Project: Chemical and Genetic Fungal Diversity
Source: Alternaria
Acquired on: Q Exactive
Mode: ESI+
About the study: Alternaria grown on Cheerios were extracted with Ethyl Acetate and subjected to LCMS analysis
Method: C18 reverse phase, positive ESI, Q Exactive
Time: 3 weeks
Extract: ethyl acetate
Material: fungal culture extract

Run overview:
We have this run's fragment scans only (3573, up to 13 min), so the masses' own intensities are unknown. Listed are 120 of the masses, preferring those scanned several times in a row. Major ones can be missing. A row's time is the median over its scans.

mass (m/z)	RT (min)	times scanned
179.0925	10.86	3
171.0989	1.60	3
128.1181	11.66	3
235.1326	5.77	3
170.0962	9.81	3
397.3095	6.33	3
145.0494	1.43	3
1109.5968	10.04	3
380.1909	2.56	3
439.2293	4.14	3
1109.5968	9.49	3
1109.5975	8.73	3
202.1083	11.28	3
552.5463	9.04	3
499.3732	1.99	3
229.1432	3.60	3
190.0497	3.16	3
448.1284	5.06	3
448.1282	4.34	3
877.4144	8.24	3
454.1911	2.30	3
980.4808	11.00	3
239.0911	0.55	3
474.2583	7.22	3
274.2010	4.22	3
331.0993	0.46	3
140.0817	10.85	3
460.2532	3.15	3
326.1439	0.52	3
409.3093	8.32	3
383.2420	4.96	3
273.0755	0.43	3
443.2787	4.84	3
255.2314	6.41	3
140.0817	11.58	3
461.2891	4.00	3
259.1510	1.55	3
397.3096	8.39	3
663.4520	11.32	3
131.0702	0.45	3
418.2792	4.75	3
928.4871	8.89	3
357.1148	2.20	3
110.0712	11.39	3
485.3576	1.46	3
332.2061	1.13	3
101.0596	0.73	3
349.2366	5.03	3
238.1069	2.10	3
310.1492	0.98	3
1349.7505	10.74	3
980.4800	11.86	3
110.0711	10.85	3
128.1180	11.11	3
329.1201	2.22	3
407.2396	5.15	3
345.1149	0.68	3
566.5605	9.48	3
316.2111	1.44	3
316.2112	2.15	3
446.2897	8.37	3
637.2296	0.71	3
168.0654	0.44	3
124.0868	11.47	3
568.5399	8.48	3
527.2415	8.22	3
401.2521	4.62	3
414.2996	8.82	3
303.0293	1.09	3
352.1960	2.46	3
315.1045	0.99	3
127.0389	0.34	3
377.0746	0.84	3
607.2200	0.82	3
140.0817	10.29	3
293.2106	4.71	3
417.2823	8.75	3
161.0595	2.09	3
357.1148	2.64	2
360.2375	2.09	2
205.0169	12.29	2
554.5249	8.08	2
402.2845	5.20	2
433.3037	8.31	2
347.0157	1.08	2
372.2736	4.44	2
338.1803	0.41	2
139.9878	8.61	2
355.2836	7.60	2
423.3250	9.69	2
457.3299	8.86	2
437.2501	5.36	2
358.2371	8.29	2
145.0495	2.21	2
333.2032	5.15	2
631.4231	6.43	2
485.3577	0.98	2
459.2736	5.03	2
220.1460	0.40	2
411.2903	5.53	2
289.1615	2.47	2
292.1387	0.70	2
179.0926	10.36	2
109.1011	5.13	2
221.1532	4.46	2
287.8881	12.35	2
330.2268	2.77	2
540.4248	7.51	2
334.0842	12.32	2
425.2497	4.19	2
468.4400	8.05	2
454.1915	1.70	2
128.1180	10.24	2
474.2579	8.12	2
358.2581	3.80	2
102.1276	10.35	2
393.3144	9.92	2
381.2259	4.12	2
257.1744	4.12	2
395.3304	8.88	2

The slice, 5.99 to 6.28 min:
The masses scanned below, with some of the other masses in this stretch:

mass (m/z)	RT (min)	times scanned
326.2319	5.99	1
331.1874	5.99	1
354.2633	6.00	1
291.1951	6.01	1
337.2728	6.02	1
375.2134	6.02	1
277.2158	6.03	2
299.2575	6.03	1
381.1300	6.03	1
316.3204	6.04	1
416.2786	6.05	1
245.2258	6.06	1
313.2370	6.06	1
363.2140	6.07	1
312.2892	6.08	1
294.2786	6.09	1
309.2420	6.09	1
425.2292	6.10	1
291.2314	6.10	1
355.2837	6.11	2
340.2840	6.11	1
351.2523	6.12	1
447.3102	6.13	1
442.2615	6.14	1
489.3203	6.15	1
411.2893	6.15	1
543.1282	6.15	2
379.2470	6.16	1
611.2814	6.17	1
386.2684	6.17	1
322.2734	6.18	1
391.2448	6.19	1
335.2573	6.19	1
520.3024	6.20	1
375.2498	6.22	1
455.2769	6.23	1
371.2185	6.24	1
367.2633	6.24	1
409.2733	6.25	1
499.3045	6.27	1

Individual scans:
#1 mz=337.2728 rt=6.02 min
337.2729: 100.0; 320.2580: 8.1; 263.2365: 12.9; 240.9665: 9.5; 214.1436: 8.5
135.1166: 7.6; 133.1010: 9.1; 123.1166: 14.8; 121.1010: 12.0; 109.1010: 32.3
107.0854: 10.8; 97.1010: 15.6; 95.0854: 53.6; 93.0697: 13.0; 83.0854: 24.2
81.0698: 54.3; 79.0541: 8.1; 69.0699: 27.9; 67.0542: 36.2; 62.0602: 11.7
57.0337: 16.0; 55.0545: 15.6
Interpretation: A weak lead: MG 18:2, C21H38O4, [M+H-H2O]+.
Assigned peaks: 337.2729: precursor | 263.2365: C18H31O+ (loss of C3H6O2) | 135.1166: C10H15+ | 133.1010: C10H13+ | 123.1166: C9H15+ | 109.1010: C8H13+ | 107.0854: C8H11+ | 97.1010: C7H13+ | 95.0854: C7H11+ | 93.0697: C7H9+ | 83.0854: C6H11+ | 81.0698: C6H9+ | 79.0541: C6H7+ | 69.0699: C5H9+ | 67.0542: C5H7+ | 57.0337: C3H5O+ | 55.0545: C4H7+

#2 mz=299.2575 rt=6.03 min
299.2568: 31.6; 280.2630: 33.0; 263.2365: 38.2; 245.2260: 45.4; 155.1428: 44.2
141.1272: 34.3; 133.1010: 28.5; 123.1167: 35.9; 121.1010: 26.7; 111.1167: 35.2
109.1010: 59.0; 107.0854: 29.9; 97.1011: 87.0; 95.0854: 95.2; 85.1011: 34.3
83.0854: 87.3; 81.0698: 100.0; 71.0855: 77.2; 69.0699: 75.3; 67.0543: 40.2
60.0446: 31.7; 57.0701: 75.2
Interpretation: C18H35O3+; most likely C18H34O3 as [M+H]+. No structure assigned.
Assigned peaks: 299.2568: precursor | 263.2365: C18H31O+ (loss of 2 H2O) | 245.2260: C18H29+ (loss of 3 H2O) | 155.1428: C10H19O+ | 141.1272: C9H17O+ | 133.1010: C10H13+ | 123.1167: C9H15+ | 111.1167: C8H15+ | 109.1010: C8H13+ | 107.0854: C8H11+ | 97.1011: C7H13+ | 95.0854: C7H11+ | 85.1011: C6H13+ | 83.0854: C6H11+ | 81.0698: C6H9+ | 71.0855: C5H11+ | 69.0699: C5H9+ | 67.0543: C5H7+ | 57.0701: C4H9+
Candidates for C18H34O3 [M+H]+, with the chance of each: 9-Oxooctadecanoic acid, CCCCCCCCCC(=O)CCCCCCCC(=O)O 0.46 | 10-Oxooctadecanoic acid, CCCCCCCCC(=O)CCCCCCCCC(=O)O 0.05 | FA 18:1+1O, CCCCCCCCC1OC1CCCCCCCC(=O)O 0.04 | not listed 0.45

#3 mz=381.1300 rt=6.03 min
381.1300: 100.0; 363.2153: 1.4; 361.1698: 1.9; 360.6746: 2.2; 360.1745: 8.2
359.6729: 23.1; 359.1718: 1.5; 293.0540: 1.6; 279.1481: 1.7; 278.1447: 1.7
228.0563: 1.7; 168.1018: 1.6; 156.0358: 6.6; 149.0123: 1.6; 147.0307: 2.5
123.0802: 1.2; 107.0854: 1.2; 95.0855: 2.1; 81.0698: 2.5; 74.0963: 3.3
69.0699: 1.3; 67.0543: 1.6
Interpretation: The ion is C20H22NaO6+. A better scan would help confirm this.

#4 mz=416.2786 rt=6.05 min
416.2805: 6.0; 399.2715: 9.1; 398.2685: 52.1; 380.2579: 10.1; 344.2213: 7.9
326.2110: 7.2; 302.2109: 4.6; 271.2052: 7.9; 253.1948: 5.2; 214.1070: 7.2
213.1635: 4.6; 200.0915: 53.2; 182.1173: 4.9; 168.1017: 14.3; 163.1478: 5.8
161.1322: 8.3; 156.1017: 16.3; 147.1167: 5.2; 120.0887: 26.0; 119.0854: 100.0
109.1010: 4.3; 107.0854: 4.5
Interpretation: Level 3: related to the [M+H]+ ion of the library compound, CCC(C)c1c(O)c(C(=O)C2C3C(C)CC(C)CC3C=CC2C2(C)OC2C)c(O)n1C, with -CH2 (-14.0157 Da). (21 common, 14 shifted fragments) Likely C25H37NO4, observed as [M+H]+. The link is tentative.
Assigned peaks: 416.2805: precursor | 398.2685: C25H36NO3+ (loss of H2O) | 380.2579: C25H34NO2+ (loss of 2 H2O) | 344.2213: C21H30NO3+ (loss of C4H8O) | 326.2110: C21H28NO2+ (loss of C4H10O2) | 302.2109: C19H28NO2+ | 214.1070: C10H16NO4+ | 213.1635: C16H21+ | 200.0915: C9H14NO4+ | 182.1173: C10H16NO2+ | 168.1017: C9H14NO2+ | 163.1478: C12H19+ | 161.1322: C12H17+ | 156.1017: C8H14NO2+ | 147.1167: C11H15+ | 119.0854: C9H11+ | 109.1010: C8H13+ | 107.0854: C8H11+

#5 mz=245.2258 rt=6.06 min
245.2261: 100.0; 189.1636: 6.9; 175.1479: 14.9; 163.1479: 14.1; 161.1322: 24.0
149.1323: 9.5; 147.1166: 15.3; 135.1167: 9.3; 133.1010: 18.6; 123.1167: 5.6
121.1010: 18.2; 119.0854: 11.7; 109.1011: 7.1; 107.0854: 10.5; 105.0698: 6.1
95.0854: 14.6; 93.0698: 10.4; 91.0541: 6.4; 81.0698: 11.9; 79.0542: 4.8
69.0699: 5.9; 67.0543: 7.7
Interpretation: The ion is C18H29+.
Assigned peaks: 245.2261: precursor | 189.1636: C14H21+ (loss of C4H8) | 175.1479: C13H19+ (loss of C5H10) | 163.1479: C12H19+ (loss of C6H10) | 161.1322: C12H17+ (loss of C6H12) | 149.1323: C11H17+ (loss of C7H12) | 147.1166: C11H15+ (loss of C7H14) | 135.1167: C10H15+ | 133.1010: C10H13+ | 123.1167: C9H15+ | 119.0854: C9H11+ | 109.1011: C8H13+ | 107.0854: C8H11+ | 105.0698: C8H9+ | 95.0854: C7H11+ | 93.0698: C7H9+ | 91.0541: C7H7+ | 81.0698: C6H9+ | 79.0542: C6H7+ | 69.0699: C5H9+ | 67.0543: C5H7+

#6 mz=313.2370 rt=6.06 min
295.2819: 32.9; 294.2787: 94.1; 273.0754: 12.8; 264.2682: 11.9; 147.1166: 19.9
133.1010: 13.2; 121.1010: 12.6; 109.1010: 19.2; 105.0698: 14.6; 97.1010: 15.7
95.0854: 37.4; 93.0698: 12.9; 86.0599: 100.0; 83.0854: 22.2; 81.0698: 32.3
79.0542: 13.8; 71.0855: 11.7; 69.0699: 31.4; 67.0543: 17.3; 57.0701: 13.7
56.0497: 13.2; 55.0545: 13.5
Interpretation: The ion is C18H33O4+. A better scan would help confirm this.
Assigned peaks: 147.1166: C11H15+ | 133.1010: C10H13+ | 109.1010: C8H13+ | 105.0698: C8H9+ | 97.1010: C7H13+ | 95.0854: C7H11+ | 93.0698: C7H9+ | 83.0854: C6H11+ | 81.0698: C6H9+ | 79.0542: C6H7+ | 71.0855: C5H11+ | 69.0699: C5H9+ | 67.0543: C5H7+ | 57.0701: C4H9+ | 55.0545: C4H7+
Candidates for C18H32O4 [M+H]+, with the chance of each: dimethyl hexadec-2-enedioate, COC(=O)C=CCCCCCCCCCCCCC(=O)OC 0.23 | not listed 0.77

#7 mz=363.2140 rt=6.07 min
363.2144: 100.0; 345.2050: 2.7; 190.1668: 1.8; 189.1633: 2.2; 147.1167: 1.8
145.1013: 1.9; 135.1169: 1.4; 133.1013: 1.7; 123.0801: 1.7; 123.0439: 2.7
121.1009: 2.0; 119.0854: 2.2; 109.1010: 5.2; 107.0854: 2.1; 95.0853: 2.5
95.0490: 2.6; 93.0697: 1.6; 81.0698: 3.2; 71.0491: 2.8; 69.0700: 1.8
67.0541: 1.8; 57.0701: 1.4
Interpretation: Ion formula probably C19H32NaO5+. Another ion of the same compound would help confirm this.
Assigned peaks: 363.2144: precursor | 189.1633: C14H21+ | 147.1167: C11H15+ | 145.1013: C11H13+ | 135.1169: C10H15+ | 133.1013: C10H13+ | 123.0801: C8H11O+ | 123.0439: C7H7O2+ | 119.0854: C9H11+ | 109.1010: C8H13+ | 107.0854: C8H11+ | 95.0853: C7H11+ | 95.0490: C6H7O+ | 93.0697: C7H9+ | 81.0698: C6H9+ | 71.0491: C4H7O+ | 69.0700: C5H9+ | 67.0541: C5H7+ | 57.0701: C4H9+

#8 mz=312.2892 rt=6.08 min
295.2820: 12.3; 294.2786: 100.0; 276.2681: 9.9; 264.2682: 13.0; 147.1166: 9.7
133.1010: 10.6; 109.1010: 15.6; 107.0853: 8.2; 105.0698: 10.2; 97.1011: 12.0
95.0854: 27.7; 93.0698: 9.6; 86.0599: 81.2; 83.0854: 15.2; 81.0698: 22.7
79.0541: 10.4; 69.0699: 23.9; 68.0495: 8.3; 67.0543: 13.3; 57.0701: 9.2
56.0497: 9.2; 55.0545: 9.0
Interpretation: A weak lead: SPB 19:2;O2, C19H37NO2, [M+H]+.
Assigned peaks: 294.2786: C19H36NO+ (loss of H2O) | 276.2681: C19H34N+ (loss of 2 H2O) | 264.2682: C18H34N+ (loss of CH4O2) | 147.1166: C11H15+ | 133.1010: C10H13+ | 109.1010: C8H13+ | 107.0853: C8H11+ | 105.0698: C8H9+ | 97.1011: C7H13+ | 95.0854: C7H11+ | 93.0698: C7H9+ | 86.0599: C4H8NO+ | 83.0854: C6H11+ | 81.0698: C6H9+ | 79.0541: C6H7+ | 69.0699: C5H9+ | 68.0495: C4H6N+ | 67.0543: C5H7+ | 57.0701: C4H9+ | 56.0497: C3H6N+ | 55.0545: C4H7+

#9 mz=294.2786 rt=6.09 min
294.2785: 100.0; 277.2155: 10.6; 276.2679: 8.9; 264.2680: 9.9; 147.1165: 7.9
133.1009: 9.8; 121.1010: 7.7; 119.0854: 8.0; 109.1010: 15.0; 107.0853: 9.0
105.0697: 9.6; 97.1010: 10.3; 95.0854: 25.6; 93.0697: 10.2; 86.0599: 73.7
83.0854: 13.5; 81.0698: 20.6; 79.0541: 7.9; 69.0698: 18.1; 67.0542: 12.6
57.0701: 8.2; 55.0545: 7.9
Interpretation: Comes out with scan 8, and the two masses fit one molecule, C19H37NO2, as [M+H]+ there and [M+H-H2O]+ here. The ion is then C19H36NO+.
Assigned peaks: 294.2785: precursor | 276.2679: C19H34N+ (loss of H2O) | 264.2680: C18H34N+ (loss of CH2O) | 147.1165: C11H15+ | 133.1009: C10H13+ | 119.0854: C9H11+ | 109.1010: C8H13+ | 107.0853: C8H11+ | 105.0697: C8H9+ | 97.1010: C7H13+ | 95.0854: C7H11+ | 93.0697: C7H9+ | 86.0599: C4H8NO+ | 83.0854: C6H11+ | 81.0698: C6H9+ | 79.0541: C6H7+ | 69.0698: C5H9+ | 67.0542: C5H7+ | 57.0701: C4H9+ | 55.0545: C4H7+

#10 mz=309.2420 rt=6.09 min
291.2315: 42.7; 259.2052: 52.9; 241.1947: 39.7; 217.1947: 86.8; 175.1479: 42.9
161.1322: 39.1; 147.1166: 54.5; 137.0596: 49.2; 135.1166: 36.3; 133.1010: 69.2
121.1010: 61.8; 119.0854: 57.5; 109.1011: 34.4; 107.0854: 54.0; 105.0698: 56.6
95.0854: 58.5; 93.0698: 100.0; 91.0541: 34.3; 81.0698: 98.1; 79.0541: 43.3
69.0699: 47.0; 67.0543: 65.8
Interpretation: The ion is C19H33O3+.
Assigned peaks: 291.2315: C19H31O2+ (loss of H2O) | 259.2052: C18H27O+ | 241.1947: C18H25+ | 217.1947: C16H25+ (loss of C3H8O3) | 175.1479: C13H19+ | 161.1322: C12H17+ | 147.1166: C11H15+ | 137.0596: C8H9O2+ | 135.1166: C10H15+ | 133.1010: C10H13+ | 119.0854: C9H11+ | 109.1011: C8H13+ | 107.0854: C8H11+ | 105.0698: C8H9+ | 95.0854: C7H11+ | 93.0698: C7H9+ | 91.0541: C7H7+ | 81.0698: C6H9+ | 79.0541: C6H7+ | 69.0699: C5H9+ | 67.0543: C5H7+

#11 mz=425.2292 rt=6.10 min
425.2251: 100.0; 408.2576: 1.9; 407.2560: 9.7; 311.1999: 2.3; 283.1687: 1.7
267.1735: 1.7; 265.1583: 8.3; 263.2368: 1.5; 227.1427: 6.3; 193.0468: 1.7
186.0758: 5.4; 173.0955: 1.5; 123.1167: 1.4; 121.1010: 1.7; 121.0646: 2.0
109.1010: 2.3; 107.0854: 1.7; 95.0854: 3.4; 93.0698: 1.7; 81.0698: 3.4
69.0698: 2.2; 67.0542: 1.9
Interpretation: Small ions: 123.1167 C9H15+, 121.0646 C8H9O+, 109.1010 C8H13+, 107.0854 C8H11+, 95.0854 C7H11+, 93.0698 C7H9+, 81.0698 C6H9+, 69.0698 C5H9+, 67.0542 C5H7+.

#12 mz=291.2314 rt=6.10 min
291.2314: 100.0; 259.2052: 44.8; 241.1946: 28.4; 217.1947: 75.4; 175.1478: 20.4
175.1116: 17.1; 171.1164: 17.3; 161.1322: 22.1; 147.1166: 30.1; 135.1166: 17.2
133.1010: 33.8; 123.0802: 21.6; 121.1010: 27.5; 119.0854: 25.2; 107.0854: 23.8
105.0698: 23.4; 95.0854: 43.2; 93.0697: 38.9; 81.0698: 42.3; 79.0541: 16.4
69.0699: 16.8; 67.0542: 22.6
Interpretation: The ion is C19H31O2+.
Assigned peaks: 291.2314: precursor | 259.2052: C18H27O+ (loss of CH4O) | 241.1946: C18H25+ | 217.1947: C16H25+ (loss of C3H6O2) | 175.1478: C13H19+ | 175.1116: C12H15O+ | 161.1322: C12H17+ | 147.1166: C11H15+ | 135.1166: C10H15+ | 133.1010: C10H13+ | 123.0802: C8H11O+ | 119.0854: C9H11+ | 107.0854: C8H11+ | 105.0698: C8H9+ | 95.0854: C7H11+ | 93.0697: C7H9+ | 81.0698: C6H9+ | 79.0541: C6H7+ | 69.0699: C5H9+ | 67.0542: C5H7+

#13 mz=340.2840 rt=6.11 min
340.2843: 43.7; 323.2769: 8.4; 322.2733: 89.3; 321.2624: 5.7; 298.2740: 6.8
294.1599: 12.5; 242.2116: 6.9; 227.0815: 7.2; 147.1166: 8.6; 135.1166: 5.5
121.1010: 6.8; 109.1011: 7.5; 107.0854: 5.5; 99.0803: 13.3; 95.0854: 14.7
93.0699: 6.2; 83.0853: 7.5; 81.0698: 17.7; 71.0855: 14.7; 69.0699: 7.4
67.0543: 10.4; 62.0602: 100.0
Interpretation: C20H38NO3+; most likely C20H37NO3 as [M+H]+. No structure assigned.
Assigned peaks: 340.2843: precursor | 322.2733: C20H36NO2+ (loss of H2O) | 298.2740: C18H36NO2+ (loss of C2H2O) | 242.2116: C14H28NO2+ (loss of C6H10O) | 147.1166: C11H15+ | 135.1166: C10H15+ | 109.1011: C8H13+ | 107.0854: C8H11+ | 99.0803: C6H11O+ | 95.0854: C7H11+ | 93.0699: C7H9+ | 83.0853: C6H11+ | 81.0698: C6H9+ | 71.0855: C5H11+ | 69.0699: C5H9+ | 67.0543: C5H7+ | 62.0602: C2H8NO+

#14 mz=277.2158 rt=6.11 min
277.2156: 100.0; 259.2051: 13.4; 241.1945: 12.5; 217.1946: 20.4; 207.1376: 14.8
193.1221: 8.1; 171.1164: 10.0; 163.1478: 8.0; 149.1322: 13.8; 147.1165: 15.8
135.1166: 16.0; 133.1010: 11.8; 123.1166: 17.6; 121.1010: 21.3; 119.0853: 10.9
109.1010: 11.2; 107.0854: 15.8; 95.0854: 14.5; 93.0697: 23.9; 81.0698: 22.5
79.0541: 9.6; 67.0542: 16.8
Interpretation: The ion is C18H29O2+. Class: Fatty Acyls.
Assigned peaks: 277.2156: precursor | 259.2051: C18H27O+ (loss of H2O) | 241.1945: C18H25+ (loss of 2 H2O) | 217.1946: C16H25+ (loss of C2H4O2) | 207.1376: C13H19O2+ (loss of C5H10) | 193.1221: C12H17O2+ (loss of C6H12) | 163.1478: C12H19+ | 149.1322: C11H17+ | 147.1165: C11H15+ | 135.1166: C10H15+ | 133.1010: C10H13+ | 123.1166: C9H15+ | 119.0853: C9H11+ | 109.1010: C8H13+ | 107.0854: C8H11+ | 95.0854: C7H11+ | 93.0697: C7H9+ | 81.0698: C6H9+ | 79.0541: C6H7+ | 67.0542: C5H7+

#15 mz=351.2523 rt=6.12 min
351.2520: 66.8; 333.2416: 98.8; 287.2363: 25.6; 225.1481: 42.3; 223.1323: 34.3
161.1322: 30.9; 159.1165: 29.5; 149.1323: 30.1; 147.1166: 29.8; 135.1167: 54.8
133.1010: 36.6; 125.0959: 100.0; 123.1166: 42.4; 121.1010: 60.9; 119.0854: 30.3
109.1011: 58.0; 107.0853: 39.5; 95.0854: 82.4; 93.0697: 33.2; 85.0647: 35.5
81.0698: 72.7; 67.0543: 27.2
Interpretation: C21H35O4+; most likely C21H34O4 as [M+H]+. No structure assigned.
Assigned peaks: 351.2520: precursor | 333.2416: C21H33O3+ (loss of H2O) | 287.2363: C20H31O+ (loss of CH2O2 + H2O) | 225.1481: C13H21O3+ | 223.1323: C13H19O3+ | 161.1322: C12H17+ | 159.1165: C12H15+ | 149.1323: C11H17+ | 147.1166: C11H15+ | 135.1167: C10H15+ | 133.1010: C10H13+ | 125.0959: C8H13O+ | 123.1166: C9H15+ | 119.0854: C9H11+ | 109.1011: C8H13+ | 107.0853: C8H11+ | 95.0854: C7H11+ | 93.0697: C7H9+ | 85.0647: C5H9O+ | 81.0698: C6H9+ | 67.0543: C5H7+
Candidates for C21H34O4 [M+H]+, with the chance of each: CC12CCCC1C1CCC(CCC(=O)O)C(C)(CCC(=O)O)C1CC2 0.06 | CC(CCC1CC(C)(O)C(=O)O1)C1CCC2(C)C(=CO)CCCC12C 0.04 | not listed 0.90

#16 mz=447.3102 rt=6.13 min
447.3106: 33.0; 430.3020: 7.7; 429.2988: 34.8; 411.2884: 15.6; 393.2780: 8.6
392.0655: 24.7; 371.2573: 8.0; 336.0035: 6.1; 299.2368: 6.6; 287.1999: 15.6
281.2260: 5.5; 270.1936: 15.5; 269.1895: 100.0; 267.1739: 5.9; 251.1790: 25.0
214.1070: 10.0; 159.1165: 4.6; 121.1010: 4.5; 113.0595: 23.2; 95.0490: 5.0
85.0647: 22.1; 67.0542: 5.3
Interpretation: The ion is C27H43O5+.
Assigned peaks: 447.3106: precursor | 429.2988: C27H41O4+ (loss of H2O) | 411.2884: C27H39O3+ (loss of 2 H2O) | 393.2780: C27H37O2+ (loss of 3 H2O) | 371.2573: C24H35O3+ (loss of C3H8O2) | 299.2368: C21H31O+ | 287.1999: C19H27O2+ | 281.2260: C21H29+ | 269.1895: C19H25O+ | 159.1165: C12H15+ | 113.0595: C6H9O2+ | 95.0490: C6H7O+ | 85.0647: C5H9O+ | 67.0542: C5H7+

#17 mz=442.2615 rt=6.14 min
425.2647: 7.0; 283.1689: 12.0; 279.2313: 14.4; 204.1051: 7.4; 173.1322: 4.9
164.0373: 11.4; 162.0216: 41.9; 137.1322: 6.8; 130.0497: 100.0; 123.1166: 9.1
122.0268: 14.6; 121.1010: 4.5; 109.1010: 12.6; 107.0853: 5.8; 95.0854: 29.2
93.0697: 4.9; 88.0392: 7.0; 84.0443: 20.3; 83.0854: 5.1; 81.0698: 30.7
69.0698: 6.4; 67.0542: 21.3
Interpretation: Ranked ion formulas (unconfirmed): C23H40NO5S+, score 0.82. The first would be C23H39NO5S as [M+H]+. Under C23H40NO5S+: fragment formulas: 279.2313 C18H31O2+, 204.1051 C9H18NO2S+, 173.1322 C13H17+, 164.0373 C5H10NO3S+, 162.0216 C5H8NO3S+, 137.1322 C10H17+, 130.0497 C5H8NO3+, 123.1166 C9H15+, 122.0268 C3H8NO2S+, 109.1010 C8H13+, 107.0853 C8H11+, 95.0854 C7H11+, 93.0697 C7H9+, 88.0392 C3H6NO2+, 84.0443 C4H6NO+, 83.0854 C6H11+, 81.0698 C6H9+, 69.0698 C5H9+, 67.0542 C5H7+.

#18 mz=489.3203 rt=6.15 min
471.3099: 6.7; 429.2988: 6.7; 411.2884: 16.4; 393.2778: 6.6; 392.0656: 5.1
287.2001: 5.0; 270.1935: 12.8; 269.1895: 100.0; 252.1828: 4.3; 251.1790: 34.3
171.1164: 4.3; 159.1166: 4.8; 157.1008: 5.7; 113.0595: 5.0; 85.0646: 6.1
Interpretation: The ion is C29H45O6+. Class: Steroids and steroid derivatives.
Assigned peaks: 471.3099: C29H43O5+ (loss of H2O) | 429.2988: C27H41O4+ (loss of C2H4O2) | 411.2884: C27H39O3+ (loss of C2H6O3) | 393.2778: C27H37O2+ | 287.2001: C19H27O2+ | 269.1895: C19H25O+ | 251.1790: C19H23+ | 171.1164: C13H15+ | 159.1166: C12H15+ | 157.1008: C12H13+ | 113.0595: C6H9O2+ | 85.0646: C5H9O+

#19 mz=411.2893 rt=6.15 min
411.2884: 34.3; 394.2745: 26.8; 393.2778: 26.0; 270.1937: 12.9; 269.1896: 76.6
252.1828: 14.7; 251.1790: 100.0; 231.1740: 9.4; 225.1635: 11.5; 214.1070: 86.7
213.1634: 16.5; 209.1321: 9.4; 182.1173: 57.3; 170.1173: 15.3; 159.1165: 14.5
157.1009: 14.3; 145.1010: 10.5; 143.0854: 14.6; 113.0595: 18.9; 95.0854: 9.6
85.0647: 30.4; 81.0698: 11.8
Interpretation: Ion formula probably C27H39O3+.
Assigned peaks: 411.2884: precursor | 393.2778: C27H37O2+ (loss of H2O) | 269.1896: C19H25O+ | 251.1790: C19H23+ | 231.1740: C16H23O+ | 225.1635: C17H21+ | 213.1634: C16H21+ | 209.1321: C16H17+ | 159.1165: C12H15+ | 157.1009: C12H13+ | 145.1010: C11H13+ | 143.0854: C11H11+ | 113.0595: C6H9O2+ | 95.0854: C7H11+ | 85.0647: C5H9O+ | 81.0698: C6H9+

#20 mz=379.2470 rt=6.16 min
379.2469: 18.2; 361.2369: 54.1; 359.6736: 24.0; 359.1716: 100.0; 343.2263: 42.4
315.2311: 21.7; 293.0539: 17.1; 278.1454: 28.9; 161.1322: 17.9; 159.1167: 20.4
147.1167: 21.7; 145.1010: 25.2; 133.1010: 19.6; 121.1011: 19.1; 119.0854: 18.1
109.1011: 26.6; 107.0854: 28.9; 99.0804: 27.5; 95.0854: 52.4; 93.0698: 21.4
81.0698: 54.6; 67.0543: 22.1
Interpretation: The ion is C22H35O5+.
Assigned peaks: 379.2469: precursor | 361.2369: C22H33O4+ (loss of H2O) | 343.2263: C22H31O3+ (loss of 2 H2O) | 315.2311: C21H31O2+ (loss of CH2O2 + H2O) | 161.1322: C12H17+ | 159.1167: C12H15+ | 147.1167: C11H15+ | 145.1010: C11H13+ | 133.1010: C10H13+ | 119.0854: C9H11+ | 109.1011: C8H13+ | 107.0854: C8H11+ | 99.0804: C6H11O+ | 95.0854: C7H11+ | 93.0698: C7H9+ | 81.0698: C6H9+ | 67.0543: C5H7+

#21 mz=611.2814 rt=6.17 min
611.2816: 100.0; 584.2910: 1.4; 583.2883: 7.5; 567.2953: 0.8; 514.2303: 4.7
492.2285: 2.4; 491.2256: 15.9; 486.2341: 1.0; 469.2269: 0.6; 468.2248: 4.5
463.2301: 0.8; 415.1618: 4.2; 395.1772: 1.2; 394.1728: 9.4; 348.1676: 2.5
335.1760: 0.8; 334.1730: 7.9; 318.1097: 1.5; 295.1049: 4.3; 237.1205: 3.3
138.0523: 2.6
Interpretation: Ion formula probably C33H40N4NaO6+.
Assigned peaks: 611.2816: precursor | 583.2883: C32H40N4NaO5+ (loss of CO) | 514.2303: C28H33N3NaO5+ (loss of C5H7NO) | 491.2256: C25H32N4NaO5+ | 486.2341: C27H33N3NaO4+ | 468.2248: C27H31N3NaO3+ | 463.2301: C24H32N4NaO4+ | 394.1728: C20H25N3NaO4+ | 348.1676: C19H23N3NaO2+ | 334.1730: C15H25N3NaO4+ | 318.1097: C18H17NNaO3+ | 295.1049: C15H16N2NaO3+ | 237.1205: C10H18N2NaO3+ | 138.0523: C5H9NNaO2+
Candidates for C33H40N4O6 [M+Na]+, with the chance of each: CC(C)C1NC(=O)C2CCCN2C(=O)C(Cc2ccccc2)NC(=O)C(Cc2ccccc2)OC(=O)C2CCCN2C1=O (in silico) 0.13 | not listed 0.87

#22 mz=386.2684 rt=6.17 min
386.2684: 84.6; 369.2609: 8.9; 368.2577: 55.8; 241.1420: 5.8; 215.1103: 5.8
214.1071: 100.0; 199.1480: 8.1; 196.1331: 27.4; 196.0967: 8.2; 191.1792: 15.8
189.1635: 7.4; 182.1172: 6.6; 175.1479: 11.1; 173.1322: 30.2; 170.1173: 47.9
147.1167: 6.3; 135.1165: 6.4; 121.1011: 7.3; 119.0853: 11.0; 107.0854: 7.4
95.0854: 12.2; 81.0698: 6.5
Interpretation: C24H36NO3+; most likely C24H35NO3 as [M+H]+. No structure assigned.
Assigned peaks: 386.2684: precursor | 368.2577: C24H34NO2+ (loss of H2O) | 199.1480: C15H19+ | 196.1331: C11H18NO2+ | 196.0967: C10H14NO3+ | 191.1792: C14H23+ | 189.1635: C14H21+ | 182.1172: C10H16NO2+ | 175.1479: C13H19+ | 173.1322: C13H17+ | 170.1173: C9H16NO2+ | 147.1167: C11H15+ | 135.1165: C10H15+ | 119.0853: C9H11+ | 107.0854: C8H11+ | 95.0854: C7H11+ | 81.0698: C6H9+

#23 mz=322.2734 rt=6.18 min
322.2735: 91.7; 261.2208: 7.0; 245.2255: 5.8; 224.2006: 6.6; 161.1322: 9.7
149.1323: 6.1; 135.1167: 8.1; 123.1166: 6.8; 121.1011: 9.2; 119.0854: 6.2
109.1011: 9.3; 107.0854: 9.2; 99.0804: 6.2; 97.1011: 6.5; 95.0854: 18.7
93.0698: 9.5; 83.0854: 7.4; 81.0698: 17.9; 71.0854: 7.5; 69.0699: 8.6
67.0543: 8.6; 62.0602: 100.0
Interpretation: Appears at about the same time as scan 13, and together they fit one molecule, C20H37NO3, as [M+H]+ there and [M+H-H2O]+ here. So this ion is probably C20H36NO2+.
Assigned peaks: 322.2735: precursor | 261.2208: C18H29O+ (loss of C2H7NO) | 245.2255: C18H29+ (loss of C2H7NO2) | 224.2006: C14H26NO+ (loss of C6H10O) | 161.1322: C12H17+ | 149.1323: C11H17+ | 135.1167: C10H15+ | 123.1166: C9H15+ | 119.0854: C9H11+ | 109.1011: C8H13+ | 107.0854: C8H11+ | 99.0804: C6H11O+ | 97.1011: C7H13+ | 95.0854: C7H11+ | 93.0698: C7H9+ | 83.0854: C6H11+ | 81.0698: C6H9+ | 71.0854: C5H11+ | 69.0699: C5H9+ | 67.0543: C5H7+ | 62.0602: C2H8NO+

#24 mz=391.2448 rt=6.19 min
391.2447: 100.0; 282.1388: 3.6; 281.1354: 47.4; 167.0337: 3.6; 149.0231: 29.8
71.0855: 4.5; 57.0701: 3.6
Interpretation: C21H36NaO5+; most likely C21H36O5 as [M+Na]+. No structure assigned. A better scan would help confirm this.
Assigned peaks: 391.2447: precursor | 281.1354: C13H22NaO5+ | 167.0337: C8H7O4+ | 149.0231: C8H5O3+ | 71.0855: C5H11+ | 57.0701: C4H9+

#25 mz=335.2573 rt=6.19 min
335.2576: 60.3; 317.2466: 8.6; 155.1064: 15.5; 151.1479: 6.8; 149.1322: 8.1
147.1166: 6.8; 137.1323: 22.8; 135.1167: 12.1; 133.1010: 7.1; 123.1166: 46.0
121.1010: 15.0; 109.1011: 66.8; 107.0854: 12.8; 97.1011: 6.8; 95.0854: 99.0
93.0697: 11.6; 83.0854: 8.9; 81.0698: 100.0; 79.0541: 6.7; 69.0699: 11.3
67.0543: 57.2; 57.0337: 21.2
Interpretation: The ion is C21H35O3+.
Assigned peaks: 335.2576: precursor | 317.2466: C21H33O2+ (loss of H2O) | 155.1064: C9H15O2+ | 151.1479: C11H19+ | 149.1322: C11H17+ | 147.1166: C11H15+ | 137.1323: C10H17+ | 135.1167: C10H15+ | 133.1010: C10H13+ | 123.1166: C9H15+ | 109.1011: C8H13+ | 107.0854: C8H11+ | 97.1011: C7H13+ | 95.0854: C7H11+ | 93.0697: C7H9+ | 83.0854: C6H11+ | 81.0698: C6H9+ | 79.0541: C6H7+ | 69.0699: C5H9+ | 67.0543: C5H7+ | 57.0337: C3H5O+

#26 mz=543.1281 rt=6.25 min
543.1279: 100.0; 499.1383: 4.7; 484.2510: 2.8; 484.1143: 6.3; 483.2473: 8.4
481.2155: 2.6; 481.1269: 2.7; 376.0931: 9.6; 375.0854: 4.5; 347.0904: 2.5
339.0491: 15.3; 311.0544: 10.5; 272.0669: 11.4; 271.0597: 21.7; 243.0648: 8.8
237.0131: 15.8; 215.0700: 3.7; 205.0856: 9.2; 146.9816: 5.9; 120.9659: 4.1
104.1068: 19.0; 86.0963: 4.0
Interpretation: Possibly a dimer of the ion at 272.0669. Losses from the precursor: CO2 to 499.1383. Small ions: 104.1068 C5H14NO+, 86.0963 C5H12N+. Ranked ion formulas (unconfirmed): C31H19N4O6+, score 0.19; C28H25ClN2NaO6+, score 0.11.

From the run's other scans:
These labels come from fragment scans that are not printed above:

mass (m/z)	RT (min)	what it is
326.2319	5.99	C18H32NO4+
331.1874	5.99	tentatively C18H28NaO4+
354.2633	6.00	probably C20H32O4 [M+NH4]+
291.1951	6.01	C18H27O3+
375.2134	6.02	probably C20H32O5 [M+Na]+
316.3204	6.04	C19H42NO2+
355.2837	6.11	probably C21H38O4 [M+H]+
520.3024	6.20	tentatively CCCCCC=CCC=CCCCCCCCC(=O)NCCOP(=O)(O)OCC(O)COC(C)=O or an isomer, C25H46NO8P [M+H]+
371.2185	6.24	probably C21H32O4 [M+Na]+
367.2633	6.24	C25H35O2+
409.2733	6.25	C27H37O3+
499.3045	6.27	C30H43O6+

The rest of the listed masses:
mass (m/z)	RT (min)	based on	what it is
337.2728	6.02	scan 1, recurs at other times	tentatively MG 18:2, C21H38O4 [M+H-H2O]+ (perhaps background, or a peak's tail)
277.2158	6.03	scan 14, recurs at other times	C18H29O2+ (perhaps background, or a peak's tail)
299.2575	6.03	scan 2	probably C18H34O3 [M+H]+
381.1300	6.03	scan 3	probably C20H22NaO6+
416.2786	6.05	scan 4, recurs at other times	probably C25H37NO4 [M+H]+ (perhaps background, or a peak's tail)
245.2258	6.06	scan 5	C18H29+
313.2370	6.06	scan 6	probably C18H33O4+
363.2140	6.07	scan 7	tentatively C19H32NaO5+
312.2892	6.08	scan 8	tentatively SPB 19:2;O2, C19H37NO2 [M+H]+
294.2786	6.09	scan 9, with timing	probably [M+H-H2O]+ of the molecule that gives 312.2892 (tentatively SPB 19:2;O2)
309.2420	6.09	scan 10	C19H33O3+
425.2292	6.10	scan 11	unassigned
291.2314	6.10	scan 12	C19H31O2+
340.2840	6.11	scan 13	probably C20H37NO3 [M+H]+
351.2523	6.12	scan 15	probably C21H34O4 [M+H]+
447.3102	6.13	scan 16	C27H43O5+
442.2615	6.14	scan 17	unassigned
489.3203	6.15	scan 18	C29H45O6+
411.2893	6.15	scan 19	tentatively C27H39O3+
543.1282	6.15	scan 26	unassigned
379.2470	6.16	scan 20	C22H35O5+
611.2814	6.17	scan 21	tentatively C33H40N4NaO6+
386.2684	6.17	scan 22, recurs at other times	probably C24H35NO3 [M+H]+ (perhaps background, or a peak's tail)
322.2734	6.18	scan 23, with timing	probably [M+H-H2O]+ of the molecule that gives 340.2840 (C20H37NO3)
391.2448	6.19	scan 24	probably C21H36O5 [M+Na]+
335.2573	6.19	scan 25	C21H35O3+
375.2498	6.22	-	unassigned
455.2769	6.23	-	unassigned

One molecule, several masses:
- At 6.08 min, 2 masses probably come from one molecule, tentatively SPB 19:2;O2 (C19H37NO2): 312.2892 [M+H]+ and 294.2786 [M+H-H2O]+.
- At 6.11 min, 2 masses probably come from one molecule, C20H37NO3: 340.2840 [M+H]+ and 322.2734 [M+H-H2O]+.